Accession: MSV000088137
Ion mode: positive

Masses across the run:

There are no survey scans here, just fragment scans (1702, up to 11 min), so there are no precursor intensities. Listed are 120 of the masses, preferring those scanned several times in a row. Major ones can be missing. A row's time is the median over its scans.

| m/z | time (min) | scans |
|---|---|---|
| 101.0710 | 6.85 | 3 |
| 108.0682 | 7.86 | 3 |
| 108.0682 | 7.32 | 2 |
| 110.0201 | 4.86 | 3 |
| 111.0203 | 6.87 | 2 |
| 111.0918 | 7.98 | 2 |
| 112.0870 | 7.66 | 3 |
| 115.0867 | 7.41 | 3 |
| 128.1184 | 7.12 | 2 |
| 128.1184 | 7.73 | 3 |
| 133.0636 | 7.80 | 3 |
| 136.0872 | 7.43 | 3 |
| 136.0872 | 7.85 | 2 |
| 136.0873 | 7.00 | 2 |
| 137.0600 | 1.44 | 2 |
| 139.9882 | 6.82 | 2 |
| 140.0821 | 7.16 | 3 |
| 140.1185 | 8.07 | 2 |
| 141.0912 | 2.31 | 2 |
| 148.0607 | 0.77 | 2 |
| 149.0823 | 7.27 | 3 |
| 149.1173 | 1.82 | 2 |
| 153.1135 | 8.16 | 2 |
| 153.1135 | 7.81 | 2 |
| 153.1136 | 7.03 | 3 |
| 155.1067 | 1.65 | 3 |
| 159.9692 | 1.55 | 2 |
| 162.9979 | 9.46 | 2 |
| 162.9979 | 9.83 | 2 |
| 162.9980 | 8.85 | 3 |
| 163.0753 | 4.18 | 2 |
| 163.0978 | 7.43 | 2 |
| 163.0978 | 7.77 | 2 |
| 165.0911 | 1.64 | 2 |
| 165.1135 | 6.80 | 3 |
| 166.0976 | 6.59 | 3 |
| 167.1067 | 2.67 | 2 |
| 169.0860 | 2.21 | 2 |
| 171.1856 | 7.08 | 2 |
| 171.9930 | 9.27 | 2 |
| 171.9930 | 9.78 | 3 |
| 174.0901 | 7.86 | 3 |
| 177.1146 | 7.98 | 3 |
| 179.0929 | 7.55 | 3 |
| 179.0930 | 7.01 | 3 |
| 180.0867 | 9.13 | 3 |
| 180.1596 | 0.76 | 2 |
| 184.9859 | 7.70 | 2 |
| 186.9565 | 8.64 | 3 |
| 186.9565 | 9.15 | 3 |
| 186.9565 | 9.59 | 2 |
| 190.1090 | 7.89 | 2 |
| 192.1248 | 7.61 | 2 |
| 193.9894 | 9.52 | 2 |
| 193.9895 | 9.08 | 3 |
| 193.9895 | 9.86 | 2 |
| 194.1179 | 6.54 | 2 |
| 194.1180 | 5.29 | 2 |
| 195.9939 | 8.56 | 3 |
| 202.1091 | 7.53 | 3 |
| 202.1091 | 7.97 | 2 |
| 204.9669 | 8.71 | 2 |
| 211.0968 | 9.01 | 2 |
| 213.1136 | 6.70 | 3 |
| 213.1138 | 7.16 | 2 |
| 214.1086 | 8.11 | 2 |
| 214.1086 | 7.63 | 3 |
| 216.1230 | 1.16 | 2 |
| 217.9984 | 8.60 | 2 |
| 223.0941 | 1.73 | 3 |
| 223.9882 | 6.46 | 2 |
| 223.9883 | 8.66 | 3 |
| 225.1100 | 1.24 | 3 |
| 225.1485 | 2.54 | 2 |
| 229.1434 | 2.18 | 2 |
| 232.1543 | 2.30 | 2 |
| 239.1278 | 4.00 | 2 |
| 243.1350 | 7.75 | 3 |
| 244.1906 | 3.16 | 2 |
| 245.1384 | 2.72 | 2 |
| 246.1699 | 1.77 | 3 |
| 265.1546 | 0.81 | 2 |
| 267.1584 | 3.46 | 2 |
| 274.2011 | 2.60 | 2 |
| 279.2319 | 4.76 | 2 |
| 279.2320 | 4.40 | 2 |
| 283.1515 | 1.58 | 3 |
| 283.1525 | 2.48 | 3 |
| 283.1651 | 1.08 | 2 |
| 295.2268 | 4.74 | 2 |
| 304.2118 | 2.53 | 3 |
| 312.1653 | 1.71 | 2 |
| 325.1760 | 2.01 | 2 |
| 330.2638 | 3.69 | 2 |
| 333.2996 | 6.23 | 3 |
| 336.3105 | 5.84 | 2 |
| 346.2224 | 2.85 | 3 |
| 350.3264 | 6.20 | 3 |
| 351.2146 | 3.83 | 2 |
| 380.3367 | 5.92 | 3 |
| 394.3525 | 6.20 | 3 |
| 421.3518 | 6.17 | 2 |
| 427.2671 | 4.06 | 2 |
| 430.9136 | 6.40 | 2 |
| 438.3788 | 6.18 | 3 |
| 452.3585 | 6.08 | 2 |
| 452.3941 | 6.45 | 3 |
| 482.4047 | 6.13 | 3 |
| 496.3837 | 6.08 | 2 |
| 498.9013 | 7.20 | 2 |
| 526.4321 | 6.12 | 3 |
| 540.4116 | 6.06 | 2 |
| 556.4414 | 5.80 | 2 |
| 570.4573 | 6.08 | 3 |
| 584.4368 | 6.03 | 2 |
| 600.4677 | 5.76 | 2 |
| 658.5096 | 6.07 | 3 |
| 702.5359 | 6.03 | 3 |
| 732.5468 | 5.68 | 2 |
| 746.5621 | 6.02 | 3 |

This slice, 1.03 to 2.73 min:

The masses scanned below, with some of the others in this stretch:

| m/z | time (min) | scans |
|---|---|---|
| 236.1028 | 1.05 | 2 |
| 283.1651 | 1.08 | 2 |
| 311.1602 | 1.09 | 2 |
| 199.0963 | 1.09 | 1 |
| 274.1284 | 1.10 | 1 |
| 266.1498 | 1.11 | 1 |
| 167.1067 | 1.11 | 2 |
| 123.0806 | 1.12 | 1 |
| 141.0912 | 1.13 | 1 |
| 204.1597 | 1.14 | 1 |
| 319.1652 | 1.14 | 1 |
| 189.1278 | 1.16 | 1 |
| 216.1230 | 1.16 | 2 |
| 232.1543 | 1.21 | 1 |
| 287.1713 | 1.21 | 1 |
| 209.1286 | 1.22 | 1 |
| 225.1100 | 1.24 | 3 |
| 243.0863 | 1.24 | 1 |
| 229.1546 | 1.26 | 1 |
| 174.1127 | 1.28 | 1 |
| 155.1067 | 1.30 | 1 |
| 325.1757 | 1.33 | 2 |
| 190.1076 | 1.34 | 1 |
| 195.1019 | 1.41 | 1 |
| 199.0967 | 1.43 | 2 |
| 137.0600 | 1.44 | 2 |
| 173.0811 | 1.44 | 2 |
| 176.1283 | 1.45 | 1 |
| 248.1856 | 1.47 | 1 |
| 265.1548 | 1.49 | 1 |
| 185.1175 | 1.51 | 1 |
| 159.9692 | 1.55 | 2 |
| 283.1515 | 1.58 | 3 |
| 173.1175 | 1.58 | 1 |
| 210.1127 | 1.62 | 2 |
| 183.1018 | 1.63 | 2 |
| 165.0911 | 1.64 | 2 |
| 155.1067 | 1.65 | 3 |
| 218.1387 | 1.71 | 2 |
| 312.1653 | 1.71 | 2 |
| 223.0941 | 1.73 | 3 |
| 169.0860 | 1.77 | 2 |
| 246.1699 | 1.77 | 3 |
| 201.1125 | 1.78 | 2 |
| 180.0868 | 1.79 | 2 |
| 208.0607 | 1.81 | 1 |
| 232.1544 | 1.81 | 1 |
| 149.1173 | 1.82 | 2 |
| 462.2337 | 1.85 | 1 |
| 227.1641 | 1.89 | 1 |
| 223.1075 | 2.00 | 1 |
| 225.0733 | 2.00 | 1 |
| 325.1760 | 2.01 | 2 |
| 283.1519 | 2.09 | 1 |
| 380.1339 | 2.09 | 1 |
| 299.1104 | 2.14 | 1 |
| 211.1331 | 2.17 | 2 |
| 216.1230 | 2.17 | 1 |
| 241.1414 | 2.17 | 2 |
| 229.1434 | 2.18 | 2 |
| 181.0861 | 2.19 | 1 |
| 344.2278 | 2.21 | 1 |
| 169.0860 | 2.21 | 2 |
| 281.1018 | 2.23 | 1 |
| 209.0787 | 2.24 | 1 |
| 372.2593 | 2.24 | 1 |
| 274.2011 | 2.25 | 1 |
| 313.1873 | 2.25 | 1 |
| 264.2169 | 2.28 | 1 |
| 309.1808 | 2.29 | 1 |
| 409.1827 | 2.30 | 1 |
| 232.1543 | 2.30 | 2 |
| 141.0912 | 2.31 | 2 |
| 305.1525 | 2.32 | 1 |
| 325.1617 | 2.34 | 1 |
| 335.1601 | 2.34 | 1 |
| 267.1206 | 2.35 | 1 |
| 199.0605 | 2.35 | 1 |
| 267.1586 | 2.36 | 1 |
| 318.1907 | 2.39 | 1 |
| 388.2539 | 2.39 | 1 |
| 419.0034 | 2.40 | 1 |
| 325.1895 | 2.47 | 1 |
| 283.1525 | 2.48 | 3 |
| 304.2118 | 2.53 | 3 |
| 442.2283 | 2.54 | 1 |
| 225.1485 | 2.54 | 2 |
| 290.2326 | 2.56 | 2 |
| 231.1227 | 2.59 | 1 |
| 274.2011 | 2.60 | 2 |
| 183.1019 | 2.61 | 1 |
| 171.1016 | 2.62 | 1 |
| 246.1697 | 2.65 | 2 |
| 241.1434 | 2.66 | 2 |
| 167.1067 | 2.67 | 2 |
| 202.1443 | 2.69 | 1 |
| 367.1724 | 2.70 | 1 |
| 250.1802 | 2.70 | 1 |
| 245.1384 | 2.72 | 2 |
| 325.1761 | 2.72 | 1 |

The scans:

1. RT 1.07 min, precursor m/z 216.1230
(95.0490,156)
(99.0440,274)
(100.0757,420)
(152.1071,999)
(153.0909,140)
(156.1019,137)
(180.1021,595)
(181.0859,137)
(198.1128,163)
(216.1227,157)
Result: The ion is C10H18NO4+.

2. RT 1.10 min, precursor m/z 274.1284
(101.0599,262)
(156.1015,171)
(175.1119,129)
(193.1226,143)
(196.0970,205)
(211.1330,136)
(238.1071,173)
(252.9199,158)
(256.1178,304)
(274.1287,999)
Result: Tentative composition C12H20NO6+.
Possible structures for C12H19NO6 [M+H]+ (probability): Mycosporine-GABA, COC1=C(NCCCC(=O)O)CC(O)(CO)CC1=O (14%); O=C1C=C(NC2C(O)OC(CO)C(O)C2O)CCC1 (4%); OC1C=CC(NC2C=CC(O)C(O)C2O)C(O)C1O (4%); none of these (78%)

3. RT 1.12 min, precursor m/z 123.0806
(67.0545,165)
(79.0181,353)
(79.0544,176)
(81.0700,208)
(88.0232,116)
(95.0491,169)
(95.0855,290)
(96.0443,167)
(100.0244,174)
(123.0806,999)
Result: Ion C8H11O+, likely [M+H]+ of C8H10O; structure open.

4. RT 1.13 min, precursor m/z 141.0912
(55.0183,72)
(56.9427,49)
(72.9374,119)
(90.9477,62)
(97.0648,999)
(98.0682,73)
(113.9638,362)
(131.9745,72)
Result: The ion is C8H13O2+.
Possible structures for C8H12O2 [M+H]+ (probability): ethenyl hex-2-enoate, C=COC(=O)C=CCCC (23%); 6-ethenoxyhex-1-en-3-one, C=COCCCC(=O)C=C (7%); CCCC=CC(=O)CC=O (in silico) (5%); 5-oxooct-6-enal, CC=CC(=O)CCCC=O (4%); ethenyl 4-methylpent-2-enoate, C=COC(=O)C=CC(C)C (4%); none of these (57%)

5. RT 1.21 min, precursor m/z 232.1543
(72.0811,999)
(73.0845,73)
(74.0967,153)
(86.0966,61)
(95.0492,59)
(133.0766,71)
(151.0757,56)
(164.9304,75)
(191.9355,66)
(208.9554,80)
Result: The ion is C11H22NO4+.

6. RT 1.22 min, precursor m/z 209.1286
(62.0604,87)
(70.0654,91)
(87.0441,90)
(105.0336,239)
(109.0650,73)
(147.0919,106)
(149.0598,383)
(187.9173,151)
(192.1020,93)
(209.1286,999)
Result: The ion is C11H17N2O2+.

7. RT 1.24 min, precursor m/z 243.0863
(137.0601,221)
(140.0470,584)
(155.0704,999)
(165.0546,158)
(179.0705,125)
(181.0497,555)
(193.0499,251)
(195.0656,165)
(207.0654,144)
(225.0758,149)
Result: Ion C11H15O6+, likely [M+H]+ of C11H14O6; structure open.
Possible structures for C11H14O6 [M+H]+ (probability): 2,3-dihydroxy-1-(4-hydroxy-3,5-dimethoxyphenyl)propan-1-one, COc1cc(C(=O)C(O)CO)cc(OC)c1O (48%); methyl 2-hydroxy-2-(4-hydroxy-3,5-dimethoxyphenyl)acetate, COC(=O)C(O)c1cc(OC)c(O)c(OC)c1 (4%); none of these (48%)

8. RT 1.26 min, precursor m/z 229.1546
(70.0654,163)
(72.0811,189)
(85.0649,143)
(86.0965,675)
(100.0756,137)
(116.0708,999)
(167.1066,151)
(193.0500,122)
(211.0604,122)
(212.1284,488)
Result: Ion C11H21N2O3+, likely [M+H]+ of C11H20N2O3; structure open.

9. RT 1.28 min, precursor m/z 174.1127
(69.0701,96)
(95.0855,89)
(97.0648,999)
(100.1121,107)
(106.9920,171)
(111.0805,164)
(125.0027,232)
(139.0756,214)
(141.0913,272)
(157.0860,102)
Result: The ion is C8H16NO3+.

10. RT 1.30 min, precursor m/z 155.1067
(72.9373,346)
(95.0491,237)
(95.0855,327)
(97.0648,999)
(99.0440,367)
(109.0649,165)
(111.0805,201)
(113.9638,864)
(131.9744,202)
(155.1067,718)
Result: Ion C9H15O2+, likely [M+H]+ of C9H14O2; structure open.

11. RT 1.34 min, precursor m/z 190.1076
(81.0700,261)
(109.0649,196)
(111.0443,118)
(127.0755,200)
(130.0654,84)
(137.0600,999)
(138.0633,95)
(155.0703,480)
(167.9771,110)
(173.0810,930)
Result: Ion C8H16NO4+, likely [M+NH4]+ of C8H12O4; structure open.

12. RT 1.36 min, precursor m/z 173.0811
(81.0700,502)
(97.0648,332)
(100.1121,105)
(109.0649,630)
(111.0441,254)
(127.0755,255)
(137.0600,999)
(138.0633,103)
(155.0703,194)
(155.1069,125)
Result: The ion is C8H13O4+.

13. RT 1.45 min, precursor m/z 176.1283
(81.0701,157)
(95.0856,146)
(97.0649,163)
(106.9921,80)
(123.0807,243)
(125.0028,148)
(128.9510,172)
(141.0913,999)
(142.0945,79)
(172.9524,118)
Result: Ion C8H18NO3+, likely [M+NH4]+ of C8H14O3; structure open.
Possible structures for C8H14O3 [M+NH4]+ (probability): 5-ethyl-5-[(1R)-1-hydroxyethyl]oxolan-2-one, CCC1(C(C)O)CCC(=O)O1 (5%); 4-ethyl-5-oxohexanoic acid, CCC(CCC(=O)O)C(C)=O (5%); 6-(1-hydroxyethyl)-5-methyloxan-2-one, CC(O)C1OC(=O)CCC1C (4%); none of these (86%)

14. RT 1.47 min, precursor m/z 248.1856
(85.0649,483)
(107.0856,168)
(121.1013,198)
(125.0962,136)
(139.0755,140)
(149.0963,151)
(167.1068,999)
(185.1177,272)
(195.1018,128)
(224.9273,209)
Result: Ion C12H26NO4+, likely [M+NH4]+ of C12H22O4; structure open.

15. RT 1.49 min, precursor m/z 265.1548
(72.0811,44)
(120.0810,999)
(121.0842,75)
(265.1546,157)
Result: Ion C14H21N2O3+, likely [M+H]+ of C14H20N2O3; structure open.
Possible structures for C14H20N2O3 [M+H]+ (probability): Phenylalanylvaline, CC(C)C(NC(=O)C(N)Cc1ccccc1)C(=O)O (9%); CC(C)C(NC(=O)CNCc1ccccc1)C(=O)O (5%); none of these (86%)

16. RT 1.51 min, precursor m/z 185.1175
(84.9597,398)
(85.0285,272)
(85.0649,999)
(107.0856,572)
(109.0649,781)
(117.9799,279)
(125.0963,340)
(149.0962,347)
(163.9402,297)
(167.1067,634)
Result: The ion is C10H17O3+.

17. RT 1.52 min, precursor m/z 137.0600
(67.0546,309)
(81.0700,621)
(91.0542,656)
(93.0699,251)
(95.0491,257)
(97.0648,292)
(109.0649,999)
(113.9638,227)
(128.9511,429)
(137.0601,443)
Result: The ion is C8H9O2+.

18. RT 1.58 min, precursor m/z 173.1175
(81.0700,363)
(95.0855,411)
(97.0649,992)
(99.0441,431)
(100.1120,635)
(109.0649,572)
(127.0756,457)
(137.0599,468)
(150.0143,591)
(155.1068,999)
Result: Ion C9H17O3+, likely [M+H]+ of C9H16O3; structure open.

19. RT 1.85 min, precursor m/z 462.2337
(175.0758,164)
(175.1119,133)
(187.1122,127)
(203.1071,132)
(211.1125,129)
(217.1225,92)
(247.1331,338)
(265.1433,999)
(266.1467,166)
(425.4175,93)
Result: Ion C21H36NO10+, likely [M+NH4]+ of C21H32O10; structure open.

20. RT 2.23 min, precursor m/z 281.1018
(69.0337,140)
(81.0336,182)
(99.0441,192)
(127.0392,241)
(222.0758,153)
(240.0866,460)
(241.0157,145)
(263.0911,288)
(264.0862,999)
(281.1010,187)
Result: Neutral losses: H2O to 263.0911. The ion is C14H17O6+. A better scan would help confirm this.

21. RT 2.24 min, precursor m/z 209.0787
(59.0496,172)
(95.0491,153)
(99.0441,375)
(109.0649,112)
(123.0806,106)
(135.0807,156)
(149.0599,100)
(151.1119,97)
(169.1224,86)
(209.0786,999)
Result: Low-mass fragments fit 123.0806 C8H11O+, 109.0649 C7H9O+, 99.0441 C5H7O2+, 95.0491 C6H7O+, 59.0496 C3H7O+.

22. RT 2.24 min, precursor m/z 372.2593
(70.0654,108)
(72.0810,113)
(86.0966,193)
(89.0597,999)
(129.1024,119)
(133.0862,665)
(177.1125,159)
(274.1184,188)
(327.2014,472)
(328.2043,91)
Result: Neutral losses: C2H7N to 327.2014. Ion C16H38NO8+, likely [M+NH4]+ of C16H34O8; structure open.

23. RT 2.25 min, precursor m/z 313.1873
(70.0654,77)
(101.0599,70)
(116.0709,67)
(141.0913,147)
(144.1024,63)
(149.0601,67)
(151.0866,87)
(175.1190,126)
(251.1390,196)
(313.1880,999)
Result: Low-mass fragments fit 151.0866 C8H11N2O+, 141.0913 C8H13O2+, 116.0709 C5H10NO2+, 101.0599 C5H9O2+, 70.0654 C4H8N+. Formula candidates: C14H25N4O4+, score 0.89. Top candidate: [M+H]+ of C14H24N4O4.

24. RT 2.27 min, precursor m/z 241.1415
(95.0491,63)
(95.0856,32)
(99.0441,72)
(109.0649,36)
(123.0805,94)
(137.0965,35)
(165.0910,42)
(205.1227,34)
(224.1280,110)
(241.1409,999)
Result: Low-mass fragments fit 123.0805 C8H11O+, 109.0649 C7H9O+, 99.0441 C5H7O2+, 95.0491 C6H7O+.

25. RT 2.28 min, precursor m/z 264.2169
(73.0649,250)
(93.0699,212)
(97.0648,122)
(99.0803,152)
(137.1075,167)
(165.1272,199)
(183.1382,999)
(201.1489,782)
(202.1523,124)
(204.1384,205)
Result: Ion C13H30NO4+, likely [M+NH4]+ of C13H26O4; structure open.

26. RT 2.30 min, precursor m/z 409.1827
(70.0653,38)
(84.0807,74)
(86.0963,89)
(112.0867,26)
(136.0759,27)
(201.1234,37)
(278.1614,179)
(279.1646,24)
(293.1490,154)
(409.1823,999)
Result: Low-mass fragments fit 136.0759 C8H10NO+, 112.0867 C5H10N3+, 86.0963 C5H12N+, 84.0807 C5H10N+, 70.0653 C4H8N+. Formula candidates: C17H25N6O6+, score 0.20.

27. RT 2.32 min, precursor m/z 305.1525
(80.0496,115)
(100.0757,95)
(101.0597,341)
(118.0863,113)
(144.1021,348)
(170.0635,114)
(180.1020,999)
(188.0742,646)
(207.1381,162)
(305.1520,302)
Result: Ion C13H25N2O4S+, likely [M+H]+ of C13H24N2O4S; structure open. A better scan would help confirm this.

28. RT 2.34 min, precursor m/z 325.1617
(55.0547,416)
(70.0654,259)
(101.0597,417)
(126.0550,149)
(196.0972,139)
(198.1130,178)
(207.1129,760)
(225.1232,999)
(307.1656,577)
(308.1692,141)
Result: Low-mass fragments fit 126.0550 C6H8NO2+, 101.0597 C5H9O2+, 70.0654 C4H8N+, 55.0547 C4H7+.

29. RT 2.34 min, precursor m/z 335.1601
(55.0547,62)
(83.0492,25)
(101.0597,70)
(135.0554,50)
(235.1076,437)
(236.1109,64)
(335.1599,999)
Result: Ion C17H23N2O5+, likely [M+H]+ of C17H22N2O5; structure open. A better scan would help confirm this.

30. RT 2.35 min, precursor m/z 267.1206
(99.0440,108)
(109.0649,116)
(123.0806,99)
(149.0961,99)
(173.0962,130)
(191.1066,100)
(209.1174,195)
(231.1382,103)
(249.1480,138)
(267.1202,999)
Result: Low-mass fragments fit 123.0806 C8H11O+, 109.0649 C7H9O+, 99.0440 C5H7O2+.

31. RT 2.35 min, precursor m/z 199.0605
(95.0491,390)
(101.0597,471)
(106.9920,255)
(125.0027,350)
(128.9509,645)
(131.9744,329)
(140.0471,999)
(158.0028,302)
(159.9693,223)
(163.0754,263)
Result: Ion C9H11O5+, likely [M+H]+ of C9H10O5; structure open.

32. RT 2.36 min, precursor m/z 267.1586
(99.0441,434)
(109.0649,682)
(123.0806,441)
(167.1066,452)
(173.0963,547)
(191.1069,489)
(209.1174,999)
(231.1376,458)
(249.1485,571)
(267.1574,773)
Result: Neutral losses: H2O to 249.1485, 2 H2O to 231.1376. Low-mass fragments fit 123.0806 C8H11O+, 109.0649 C7H9O+, 99.0441 C5H7O2+.

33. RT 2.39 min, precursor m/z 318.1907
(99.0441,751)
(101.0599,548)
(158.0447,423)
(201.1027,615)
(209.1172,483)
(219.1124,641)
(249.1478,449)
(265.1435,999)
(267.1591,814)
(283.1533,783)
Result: Neutral losses: H2O + NH3 to 283.1533. Tentative composition C15H28NO6+.

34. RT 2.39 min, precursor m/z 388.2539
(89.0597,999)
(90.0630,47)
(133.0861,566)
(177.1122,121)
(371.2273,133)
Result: Neutral losses: NH3 to 371.2273. [M+NH4]+ of C16H34O9, probably Octaethylene glycol, OCCOCCOCCOCCOCCOCCOCCOCCO.
Possible structures for C16H34O9 [M+NH4]+ (probability): Octaethylene glycol, OCCOCCOCCOCCOCCOCCOCCOCCO (90%); none of these (10%)

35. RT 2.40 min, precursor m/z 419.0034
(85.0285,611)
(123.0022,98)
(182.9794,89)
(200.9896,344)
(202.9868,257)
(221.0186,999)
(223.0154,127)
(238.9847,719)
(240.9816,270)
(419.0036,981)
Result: Likely Sucralose, OCC1OC(OC2(CCl)OC(CCl)C(O)C2O)C(O)C(O)C1Cl or a close isomer (C12H19Cl3O8, [M+Na]+).

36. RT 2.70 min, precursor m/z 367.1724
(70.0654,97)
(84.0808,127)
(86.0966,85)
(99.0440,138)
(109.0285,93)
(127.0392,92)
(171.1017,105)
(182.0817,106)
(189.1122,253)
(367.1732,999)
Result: Low-mass fragments fit 171.1017 C9H15O3+, 109.0285 C6H5O2+, 99.0440 C5H7O2+, 84.0808 C5H10N+, 70.0654 C4H8N+.

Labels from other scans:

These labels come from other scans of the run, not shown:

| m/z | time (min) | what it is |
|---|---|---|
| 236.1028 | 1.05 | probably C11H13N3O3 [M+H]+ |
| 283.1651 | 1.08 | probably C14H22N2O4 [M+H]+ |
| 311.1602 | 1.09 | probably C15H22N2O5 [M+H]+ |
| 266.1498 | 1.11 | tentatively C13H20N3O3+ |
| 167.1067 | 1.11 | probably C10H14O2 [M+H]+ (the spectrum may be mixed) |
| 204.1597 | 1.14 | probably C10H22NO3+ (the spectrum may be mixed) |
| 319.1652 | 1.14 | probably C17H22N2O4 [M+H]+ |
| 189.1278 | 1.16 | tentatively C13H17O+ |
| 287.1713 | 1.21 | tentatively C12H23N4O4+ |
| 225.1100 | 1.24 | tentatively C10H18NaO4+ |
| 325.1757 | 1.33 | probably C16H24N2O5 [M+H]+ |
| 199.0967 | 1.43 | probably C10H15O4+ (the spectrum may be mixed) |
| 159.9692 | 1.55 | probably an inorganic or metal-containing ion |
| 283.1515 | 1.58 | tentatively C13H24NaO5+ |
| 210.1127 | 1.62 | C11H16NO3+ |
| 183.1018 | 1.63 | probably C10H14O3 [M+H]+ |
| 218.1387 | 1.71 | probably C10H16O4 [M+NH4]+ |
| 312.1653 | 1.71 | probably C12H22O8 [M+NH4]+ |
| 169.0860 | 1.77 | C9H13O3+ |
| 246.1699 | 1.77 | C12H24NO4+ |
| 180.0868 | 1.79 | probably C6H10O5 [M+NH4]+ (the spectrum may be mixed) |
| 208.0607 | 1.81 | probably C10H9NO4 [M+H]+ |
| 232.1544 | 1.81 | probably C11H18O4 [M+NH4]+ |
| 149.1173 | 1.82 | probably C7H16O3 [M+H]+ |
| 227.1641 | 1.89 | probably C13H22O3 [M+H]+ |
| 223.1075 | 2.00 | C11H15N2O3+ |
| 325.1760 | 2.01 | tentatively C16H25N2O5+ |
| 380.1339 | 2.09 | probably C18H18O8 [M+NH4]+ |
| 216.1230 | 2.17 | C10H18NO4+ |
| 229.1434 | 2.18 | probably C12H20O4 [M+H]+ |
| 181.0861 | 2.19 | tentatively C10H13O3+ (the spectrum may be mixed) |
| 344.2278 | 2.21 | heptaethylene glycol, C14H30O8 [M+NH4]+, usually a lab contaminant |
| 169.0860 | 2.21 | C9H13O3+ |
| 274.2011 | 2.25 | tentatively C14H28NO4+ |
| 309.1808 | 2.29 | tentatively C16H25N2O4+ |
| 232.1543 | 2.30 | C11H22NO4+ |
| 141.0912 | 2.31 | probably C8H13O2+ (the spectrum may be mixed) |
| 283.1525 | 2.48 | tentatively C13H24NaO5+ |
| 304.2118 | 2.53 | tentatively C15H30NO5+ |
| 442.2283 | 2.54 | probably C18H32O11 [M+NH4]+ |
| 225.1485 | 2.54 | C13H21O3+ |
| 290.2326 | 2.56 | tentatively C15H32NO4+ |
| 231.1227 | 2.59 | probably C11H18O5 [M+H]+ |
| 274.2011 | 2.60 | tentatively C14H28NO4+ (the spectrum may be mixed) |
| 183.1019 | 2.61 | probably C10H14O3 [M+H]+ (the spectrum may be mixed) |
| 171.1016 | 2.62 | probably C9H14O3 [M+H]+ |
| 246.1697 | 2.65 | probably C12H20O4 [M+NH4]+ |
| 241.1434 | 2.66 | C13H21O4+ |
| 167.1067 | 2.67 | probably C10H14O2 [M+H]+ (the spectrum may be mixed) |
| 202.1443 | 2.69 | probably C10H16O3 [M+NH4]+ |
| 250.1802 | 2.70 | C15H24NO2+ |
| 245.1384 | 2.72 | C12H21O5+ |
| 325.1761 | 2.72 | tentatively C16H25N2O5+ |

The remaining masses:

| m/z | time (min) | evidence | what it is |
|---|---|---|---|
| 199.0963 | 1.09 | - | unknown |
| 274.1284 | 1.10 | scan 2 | tentatively C12H20NO6+ |
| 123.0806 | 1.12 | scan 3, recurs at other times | probably C8H10O [M+H]+ (perhaps background, or a peak's tail) |
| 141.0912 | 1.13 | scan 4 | C8H13O2+ |
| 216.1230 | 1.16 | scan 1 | C10H18NO4+ |
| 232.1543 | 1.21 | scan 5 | C11H22NO4+ |
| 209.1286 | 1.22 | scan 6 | C11H17N2O2+ |
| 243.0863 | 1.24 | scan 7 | probably C11H14O6 [M+H]+ |
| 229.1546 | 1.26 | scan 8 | probably C11H20N2O3 [M+H]+ |
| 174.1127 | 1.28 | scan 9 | C8H16NO3+ |
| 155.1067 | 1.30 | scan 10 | probably C9H14O2 [M+H]+ |
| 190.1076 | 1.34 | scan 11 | probably C8H12O4 [M+NH4]+ |
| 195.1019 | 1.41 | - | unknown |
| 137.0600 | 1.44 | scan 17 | C8H9O2+ |
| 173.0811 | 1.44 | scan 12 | C8H13O4+ |
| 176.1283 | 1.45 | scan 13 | probably C8H14O3 [M+NH4]+ |
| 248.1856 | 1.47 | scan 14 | probably C12H22O4 [M+NH4]+ |
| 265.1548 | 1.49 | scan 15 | probably C14H20N2O3 [M+H]+ |
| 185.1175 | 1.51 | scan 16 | C10H17O3+ |
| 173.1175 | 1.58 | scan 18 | probably C9H16O3 [M+H]+ |
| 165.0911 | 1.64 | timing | probably [M+H-H2O]+ of the molecule that gives 183.1018 (C10H14O3) |
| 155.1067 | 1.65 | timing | probably [M+H-H2O]+ of the molecule that gives 173.1175 (C9H16O3) |
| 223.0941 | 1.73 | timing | probably [M+Na]+ of the molecule that gives 218.1387 (C10H16O4) |
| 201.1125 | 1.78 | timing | probably [M+H]+ of the molecule that gives 218.1387 (C10H16O4) |
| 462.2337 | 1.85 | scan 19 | probably C21H32O10 [M+NH4]+ |
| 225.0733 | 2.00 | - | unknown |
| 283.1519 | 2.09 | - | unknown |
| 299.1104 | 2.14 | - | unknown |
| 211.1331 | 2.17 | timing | probably [M+H-H2O]+ of the molecule that gives 229.1434 (C12H20O4) |
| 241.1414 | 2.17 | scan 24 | unknown |
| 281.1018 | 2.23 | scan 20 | probably C14H17O6+ |
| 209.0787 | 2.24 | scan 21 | unknown |
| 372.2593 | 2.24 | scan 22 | probably C16H34O8 [M+NH4]+ |
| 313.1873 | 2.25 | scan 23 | unknown |
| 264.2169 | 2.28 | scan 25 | probably C13H26O4 [M+NH4]+ |
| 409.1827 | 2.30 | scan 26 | unknown |
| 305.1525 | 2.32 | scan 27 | probably C13H24N2O4S [M+H]+ |
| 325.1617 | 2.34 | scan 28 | unknown |
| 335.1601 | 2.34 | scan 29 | probably C17H22N2O5 [M+H]+ |
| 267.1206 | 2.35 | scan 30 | unknown |
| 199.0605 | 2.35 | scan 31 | probably C9H10O5 [M+H]+ |
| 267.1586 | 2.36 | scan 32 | unknown |
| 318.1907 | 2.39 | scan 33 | tentatively C15H28NO6+ |
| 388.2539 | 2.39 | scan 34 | likely Octaethylene glycol, C16H34O9 [M+NH4]+, usually a lab contaminant |
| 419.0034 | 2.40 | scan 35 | likely Sucralose or an isomer, C12H19Cl3O8 [M+Na]+ |
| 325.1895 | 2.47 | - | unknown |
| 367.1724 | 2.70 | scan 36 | unknown |

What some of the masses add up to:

- At 1.58 min, 2 masses probably come from one molecule, C9H16O3: 173.1175 [M+H]+ and 155.1067 [M+H-H2O]+.
- At 1.63 min, 2 masses probably come from one molecule, C10H14O3: 183.1018 [M+H]+ and 165.0911 [M+H-H2O]+.
- At 1.71 min, 3 masses probably come from one molecule, C10H16O4: 218.1387 [M+NH4]+, 201.1125 [M+H]+ and 223.0941 [M+Na]+.
- At 2.18 min, 2 masses probably come from one molecule, C12H20O4: 229.1434 [M+H]+ and 211.1331 [M+H-H2O]+.